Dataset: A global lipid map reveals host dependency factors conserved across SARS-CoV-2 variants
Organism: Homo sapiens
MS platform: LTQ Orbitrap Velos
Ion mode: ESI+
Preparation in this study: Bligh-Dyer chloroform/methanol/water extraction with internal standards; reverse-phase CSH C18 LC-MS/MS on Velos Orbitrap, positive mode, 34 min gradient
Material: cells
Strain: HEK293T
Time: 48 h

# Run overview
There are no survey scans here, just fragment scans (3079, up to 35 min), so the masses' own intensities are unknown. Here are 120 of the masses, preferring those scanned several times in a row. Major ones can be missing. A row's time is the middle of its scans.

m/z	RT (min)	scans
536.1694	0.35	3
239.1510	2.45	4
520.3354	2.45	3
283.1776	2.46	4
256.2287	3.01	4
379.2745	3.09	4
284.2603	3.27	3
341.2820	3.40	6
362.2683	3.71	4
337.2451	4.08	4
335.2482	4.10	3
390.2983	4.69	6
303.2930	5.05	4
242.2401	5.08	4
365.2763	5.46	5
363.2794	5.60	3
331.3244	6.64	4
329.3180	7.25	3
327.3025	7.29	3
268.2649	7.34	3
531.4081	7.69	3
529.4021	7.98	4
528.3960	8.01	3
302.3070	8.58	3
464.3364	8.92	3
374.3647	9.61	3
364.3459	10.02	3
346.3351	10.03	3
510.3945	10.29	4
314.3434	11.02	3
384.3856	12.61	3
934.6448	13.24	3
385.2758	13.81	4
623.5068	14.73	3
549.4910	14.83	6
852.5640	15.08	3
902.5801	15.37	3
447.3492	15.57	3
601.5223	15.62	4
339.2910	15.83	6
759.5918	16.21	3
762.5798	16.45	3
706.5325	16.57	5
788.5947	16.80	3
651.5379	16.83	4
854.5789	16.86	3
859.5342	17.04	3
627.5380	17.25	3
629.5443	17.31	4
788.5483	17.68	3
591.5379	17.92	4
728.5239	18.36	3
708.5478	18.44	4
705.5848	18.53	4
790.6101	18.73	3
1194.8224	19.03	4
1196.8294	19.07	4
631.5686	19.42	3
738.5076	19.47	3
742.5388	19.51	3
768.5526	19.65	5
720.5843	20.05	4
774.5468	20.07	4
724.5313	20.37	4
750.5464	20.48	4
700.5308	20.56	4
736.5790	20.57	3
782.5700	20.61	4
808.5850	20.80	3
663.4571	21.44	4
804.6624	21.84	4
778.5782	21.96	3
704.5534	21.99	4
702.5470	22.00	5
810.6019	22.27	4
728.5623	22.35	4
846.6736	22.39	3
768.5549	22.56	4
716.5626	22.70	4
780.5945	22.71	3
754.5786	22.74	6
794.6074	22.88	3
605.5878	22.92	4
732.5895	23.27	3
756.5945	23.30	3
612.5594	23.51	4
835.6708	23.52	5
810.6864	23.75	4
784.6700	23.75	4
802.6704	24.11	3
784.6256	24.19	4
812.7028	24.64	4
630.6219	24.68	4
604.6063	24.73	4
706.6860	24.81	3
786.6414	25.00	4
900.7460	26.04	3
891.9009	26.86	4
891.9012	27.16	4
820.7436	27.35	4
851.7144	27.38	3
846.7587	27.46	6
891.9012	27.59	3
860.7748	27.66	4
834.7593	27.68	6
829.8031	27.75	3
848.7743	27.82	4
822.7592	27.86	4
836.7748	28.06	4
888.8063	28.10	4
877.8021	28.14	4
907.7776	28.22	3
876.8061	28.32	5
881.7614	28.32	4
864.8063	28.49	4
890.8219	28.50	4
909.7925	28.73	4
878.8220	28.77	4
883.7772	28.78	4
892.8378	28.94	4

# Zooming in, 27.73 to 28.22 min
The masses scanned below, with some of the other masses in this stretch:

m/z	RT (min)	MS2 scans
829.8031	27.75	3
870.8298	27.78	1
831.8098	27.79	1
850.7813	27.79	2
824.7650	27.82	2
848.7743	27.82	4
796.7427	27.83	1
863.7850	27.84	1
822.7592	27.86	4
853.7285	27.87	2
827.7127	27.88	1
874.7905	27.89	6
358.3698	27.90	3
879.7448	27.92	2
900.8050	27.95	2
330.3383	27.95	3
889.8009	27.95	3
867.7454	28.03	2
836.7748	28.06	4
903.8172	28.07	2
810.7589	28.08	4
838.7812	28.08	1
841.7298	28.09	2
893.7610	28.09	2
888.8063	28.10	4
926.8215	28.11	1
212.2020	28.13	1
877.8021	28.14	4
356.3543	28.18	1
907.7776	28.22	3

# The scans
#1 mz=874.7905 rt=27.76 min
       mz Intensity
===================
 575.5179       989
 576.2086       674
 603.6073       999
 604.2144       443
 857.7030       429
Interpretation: Ion formula probably C55H104NO6+. Much of the strong signal is not assigned to this ion.

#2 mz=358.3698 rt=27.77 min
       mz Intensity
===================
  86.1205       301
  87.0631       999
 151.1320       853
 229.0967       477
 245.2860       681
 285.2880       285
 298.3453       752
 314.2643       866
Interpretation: Ion formula probably C22H48NO2+.

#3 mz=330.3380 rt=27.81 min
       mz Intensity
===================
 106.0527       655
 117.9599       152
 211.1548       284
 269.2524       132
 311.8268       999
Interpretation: Ion formula probably C20H44NO2+. Much of the strong signal is not assigned to this ion.

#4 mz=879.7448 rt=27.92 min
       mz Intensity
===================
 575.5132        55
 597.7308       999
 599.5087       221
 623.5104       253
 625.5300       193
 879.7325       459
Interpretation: The ion is C55H100NaO6+. This scan alone may not settle the call.

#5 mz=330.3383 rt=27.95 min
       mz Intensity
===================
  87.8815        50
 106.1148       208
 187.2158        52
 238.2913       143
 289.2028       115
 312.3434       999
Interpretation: Ion formula probably C20H44NO2+. Much of the strong signal is not assigned to this ion.

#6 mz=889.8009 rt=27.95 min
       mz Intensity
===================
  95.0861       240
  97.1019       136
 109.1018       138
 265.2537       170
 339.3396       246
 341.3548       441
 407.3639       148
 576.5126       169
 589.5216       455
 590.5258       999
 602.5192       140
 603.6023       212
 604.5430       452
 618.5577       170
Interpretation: Ion formula probably C55H105N2O6+. Another ion of the same compound would help confirm this.
Annotated peaks:
95.0861: C7H11+
97.1019: C7H13+
109.1018: C8H13+
265.2537: C18H33O+
339.3396: C21H43N2O+
341.3548: C21H45N2O+
589.5216: C38H69O4+
602.5192: C38H68NO4+

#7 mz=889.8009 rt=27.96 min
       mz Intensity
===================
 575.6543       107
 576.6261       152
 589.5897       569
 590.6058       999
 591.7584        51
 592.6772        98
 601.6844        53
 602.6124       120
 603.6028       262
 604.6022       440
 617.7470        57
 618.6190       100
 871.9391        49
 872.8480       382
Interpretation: Ion formula probably C55H105N2O6+. Another ion of the same compound would help confirm this.

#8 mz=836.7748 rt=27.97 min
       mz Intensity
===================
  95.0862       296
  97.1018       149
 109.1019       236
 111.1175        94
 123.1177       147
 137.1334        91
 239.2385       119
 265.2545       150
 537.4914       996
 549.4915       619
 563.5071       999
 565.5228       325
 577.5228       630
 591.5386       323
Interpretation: [M+NH4]+ of TG 49:1, C52H98O6 (rule-based lipid annotation).
Annotated peaks:
95.0862: C7H11+
97.1018: C7H13+
109.1019: C8H13+
111.1175: C8H15+
123.1177: C9H15+
137.1334: C10H17+
239.2385: C16H31O+
265.2545: C18H33O+
537.4914: C34H65O4+
549.4915: C35H65O4+
563.5071: C36H67O4+
565.5228: C36H69O4+
577.5228: C37H69O4+
591.5386: C38H71O4+

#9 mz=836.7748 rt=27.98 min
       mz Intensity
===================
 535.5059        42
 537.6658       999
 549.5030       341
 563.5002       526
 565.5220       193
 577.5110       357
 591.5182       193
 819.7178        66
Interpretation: The ion is C52H102NO6+.

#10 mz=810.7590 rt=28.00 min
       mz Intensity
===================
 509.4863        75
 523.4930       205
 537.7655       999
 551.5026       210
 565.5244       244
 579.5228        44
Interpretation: The ion is C50H100NO6+. Much of the strong signal is not assigned to this ion.

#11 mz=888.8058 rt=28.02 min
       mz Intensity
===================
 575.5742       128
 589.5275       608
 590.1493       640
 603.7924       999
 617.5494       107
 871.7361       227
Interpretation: Ion formula probably C56H106NO6+. This scan alone may not settle the call.

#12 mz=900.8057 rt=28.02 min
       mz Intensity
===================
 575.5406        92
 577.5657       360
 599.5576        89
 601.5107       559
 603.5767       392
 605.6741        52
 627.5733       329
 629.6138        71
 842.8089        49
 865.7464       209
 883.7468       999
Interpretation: Ion formula probably C57H106NO6+.

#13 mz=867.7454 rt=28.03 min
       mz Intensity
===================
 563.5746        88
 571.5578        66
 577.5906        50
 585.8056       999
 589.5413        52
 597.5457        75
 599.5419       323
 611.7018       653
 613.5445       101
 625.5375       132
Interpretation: The ion is C54H100NaO6+. This scan alone may not settle the call.

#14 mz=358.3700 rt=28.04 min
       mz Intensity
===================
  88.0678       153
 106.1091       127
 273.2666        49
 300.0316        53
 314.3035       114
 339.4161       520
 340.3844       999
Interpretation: Ion formula probably C22H48NO2+.

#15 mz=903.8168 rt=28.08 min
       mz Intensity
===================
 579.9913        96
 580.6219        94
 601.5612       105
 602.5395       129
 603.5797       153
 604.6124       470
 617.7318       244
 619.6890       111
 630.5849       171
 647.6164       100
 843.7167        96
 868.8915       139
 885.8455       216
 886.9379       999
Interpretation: Ion formula probably C56H107N2O6+. Another ion of the same compound would help confirm this.

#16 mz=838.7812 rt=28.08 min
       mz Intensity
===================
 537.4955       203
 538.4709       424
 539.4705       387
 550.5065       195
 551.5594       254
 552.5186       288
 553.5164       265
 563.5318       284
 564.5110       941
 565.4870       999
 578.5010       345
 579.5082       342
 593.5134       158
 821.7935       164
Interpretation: Ion formula probably C52H102NO6+. The selected precursor is its M+2 isotope peak.

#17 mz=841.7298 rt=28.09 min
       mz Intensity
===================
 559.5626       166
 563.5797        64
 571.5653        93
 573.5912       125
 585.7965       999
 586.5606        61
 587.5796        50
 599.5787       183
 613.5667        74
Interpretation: Elutes with scan 8, and together they fit one molecule, C52H98O6, as [M+NH4]+ there and [M+Na]+ here. The ion is then C52H98NaO6+.

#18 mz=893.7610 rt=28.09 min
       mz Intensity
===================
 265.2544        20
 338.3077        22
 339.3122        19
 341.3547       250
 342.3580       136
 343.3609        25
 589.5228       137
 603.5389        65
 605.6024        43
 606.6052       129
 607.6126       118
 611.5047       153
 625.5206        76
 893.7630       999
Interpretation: Ion formula probably C56H102NaO6+.

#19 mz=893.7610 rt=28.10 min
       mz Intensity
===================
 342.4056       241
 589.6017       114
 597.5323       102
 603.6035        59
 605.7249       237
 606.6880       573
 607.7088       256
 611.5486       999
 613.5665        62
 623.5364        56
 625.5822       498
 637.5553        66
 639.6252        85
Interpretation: Ion formula probably C56H102NaO6+. This scan alone may not settle the call.

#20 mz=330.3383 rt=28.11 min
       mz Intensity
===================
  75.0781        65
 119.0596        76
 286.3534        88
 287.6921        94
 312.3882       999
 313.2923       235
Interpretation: Ion formula probably C20H44NO2+. Much of the strong signal is not assigned to this ion.

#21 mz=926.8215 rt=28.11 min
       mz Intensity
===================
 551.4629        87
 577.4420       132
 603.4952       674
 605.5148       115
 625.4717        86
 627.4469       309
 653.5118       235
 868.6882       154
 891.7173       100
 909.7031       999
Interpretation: Ion formula probably C59H108NO6+. Much of the strong signal is not assigned to this ion.

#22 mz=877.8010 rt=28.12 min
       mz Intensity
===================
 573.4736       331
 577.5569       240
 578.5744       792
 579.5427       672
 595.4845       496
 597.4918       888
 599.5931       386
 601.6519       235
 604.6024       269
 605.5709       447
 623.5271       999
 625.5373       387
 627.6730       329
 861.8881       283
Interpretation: Ion formula probably C54H105N2O6+. This scan alone may not settle the call.

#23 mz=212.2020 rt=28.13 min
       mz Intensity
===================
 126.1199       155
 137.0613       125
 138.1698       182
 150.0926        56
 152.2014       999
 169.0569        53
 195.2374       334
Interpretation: Ion formula probably C13H26NO+.

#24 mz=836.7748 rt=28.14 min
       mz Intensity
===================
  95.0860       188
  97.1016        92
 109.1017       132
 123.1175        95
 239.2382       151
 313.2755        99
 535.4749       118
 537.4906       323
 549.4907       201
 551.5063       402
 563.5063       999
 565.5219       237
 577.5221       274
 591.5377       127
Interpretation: triacylglycerol; TG 49:1; C52H98O6; [M+NH4]+.
Annotated peaks:
95.0860: C7H11+
97.1016: C7H13+
109.1017: C8H13+
123.1175: C9H15+
239.2382: C16H31O+
313.2755: C19H37O3+
535.4749: C34H63O4+
537.4906: C34H65O4+
549.4907: C35H65O4+
551.5063: C35H67O4+
563.5063: C36H67O4+
565.5219: C36H69O4+
577.5221: C37H69O4+
591.5377: C38H71O4+

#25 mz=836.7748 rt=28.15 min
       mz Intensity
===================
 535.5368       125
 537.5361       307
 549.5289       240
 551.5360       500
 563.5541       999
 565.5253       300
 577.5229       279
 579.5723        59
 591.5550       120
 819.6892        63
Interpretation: Ion formula probably C52H102NO6+.

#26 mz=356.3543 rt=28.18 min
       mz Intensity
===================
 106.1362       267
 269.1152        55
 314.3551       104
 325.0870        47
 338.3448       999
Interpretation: The ion is C22H46NO2+.

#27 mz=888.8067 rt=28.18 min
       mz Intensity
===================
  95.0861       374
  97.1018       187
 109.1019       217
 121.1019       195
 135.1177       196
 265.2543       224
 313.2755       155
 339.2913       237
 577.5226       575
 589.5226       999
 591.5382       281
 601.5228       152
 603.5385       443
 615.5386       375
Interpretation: [M+NH4]+ of TG 53:3, C56H102O6 (rule-based lipid annotation).
Annotated peaks:
95.0861: C7H11+
97.1018: C7H13+
109.1019: C8H13+
121.1019: C9H13+
135.1177: C10H15+
265.2543: C18H33O+
313.2755: C19H37O3+
339.2913: C21H39O3+
577.5226: C37H69O4+
589.5226: C38H69O4+
591.5382: C38H71O4+
601.5228: C39H69O4+
603.5385: C39H71O4+
615.5386: C40H71O4+

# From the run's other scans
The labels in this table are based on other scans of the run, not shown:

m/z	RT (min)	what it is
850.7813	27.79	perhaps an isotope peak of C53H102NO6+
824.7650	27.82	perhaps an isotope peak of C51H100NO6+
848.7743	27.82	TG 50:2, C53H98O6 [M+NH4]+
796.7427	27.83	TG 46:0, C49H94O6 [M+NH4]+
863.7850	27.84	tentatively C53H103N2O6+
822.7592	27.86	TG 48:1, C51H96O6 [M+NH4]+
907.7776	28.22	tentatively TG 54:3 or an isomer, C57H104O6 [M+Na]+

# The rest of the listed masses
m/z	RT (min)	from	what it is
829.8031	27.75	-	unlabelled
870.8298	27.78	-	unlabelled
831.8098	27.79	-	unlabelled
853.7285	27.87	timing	probably [M+Na]+ of the molecule that gives 848.7743 (TG 50:2)
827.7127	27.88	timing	probably [M+Na]+ of the molecule that gives 822.7592 (TG 48:1)
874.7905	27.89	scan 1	tentatively C55H104NO6+ (the spectrum may be mixed)
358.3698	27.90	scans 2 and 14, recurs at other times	tentatively C22H48NO2+ (perhaps background, or a peak's tail)
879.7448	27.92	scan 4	probably C55H100NaO6+
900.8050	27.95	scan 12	tentatively C57H106NO6+
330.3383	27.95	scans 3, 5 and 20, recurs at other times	tentatively C20H44NO2+ (the spectrum may be mixed) (perhaps background, or a peak's tail)
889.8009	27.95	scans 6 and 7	tentatively C55H105N2O6+
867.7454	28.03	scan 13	probably C54H100NaO6+
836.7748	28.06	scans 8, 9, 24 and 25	TG 49:1, C52H98O6 [M+NH4]+
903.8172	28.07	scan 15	tentatively C56H107N2O6+
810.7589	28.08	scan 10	probably C50H100NO6+ (the spectrum may be mixed)
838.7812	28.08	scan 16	perhaps an isotope peak of C52H102NO6+
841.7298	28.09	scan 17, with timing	probably [M+Na]+ of the molecule that gives 836.7748 (TG 49:1)
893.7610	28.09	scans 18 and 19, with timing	probably [M+Na]+ of the molecule that gives 888.8063 (TG 53:3)
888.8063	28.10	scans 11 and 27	TG 53:3, C56H102O6 [M+NH4]+
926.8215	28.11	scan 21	tentatively C59H108NO6+ (the spectrum may be mixed)
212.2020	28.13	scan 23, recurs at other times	tentatively C13H26NO+ (perhaps background, or a peak's tail)
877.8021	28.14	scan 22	tentatively C54H105N2O6+
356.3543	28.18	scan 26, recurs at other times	probably C22H46NO2+ (perhaps background, or a peak's tail)

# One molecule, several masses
- At 27.82 min, 2 masses probably come from one molecule, TG 50:2 (C53H98O6): 848.7743 [M+NH4]+ and 853.7285 [M+Na]+.
- At 27.86 min, 2 masses probably come from one molecule, TG 48:1 (C51H96O6): 822.7592 [M+NH4]+ and 827.7127 [M+Na]+.
- At 28.06 min, 2 masses probably come from one molecule, TG 49:1 (C52H98O6): 836.7748 [M+NH4]+ and 841.7298 [M+Na]+.
- At 28.10 min, 2 masses probably come from one molecule, TG 53:3 (C56H102O6): 888.8063 [M+NH4]+ and 893.7610 [M+Na]+.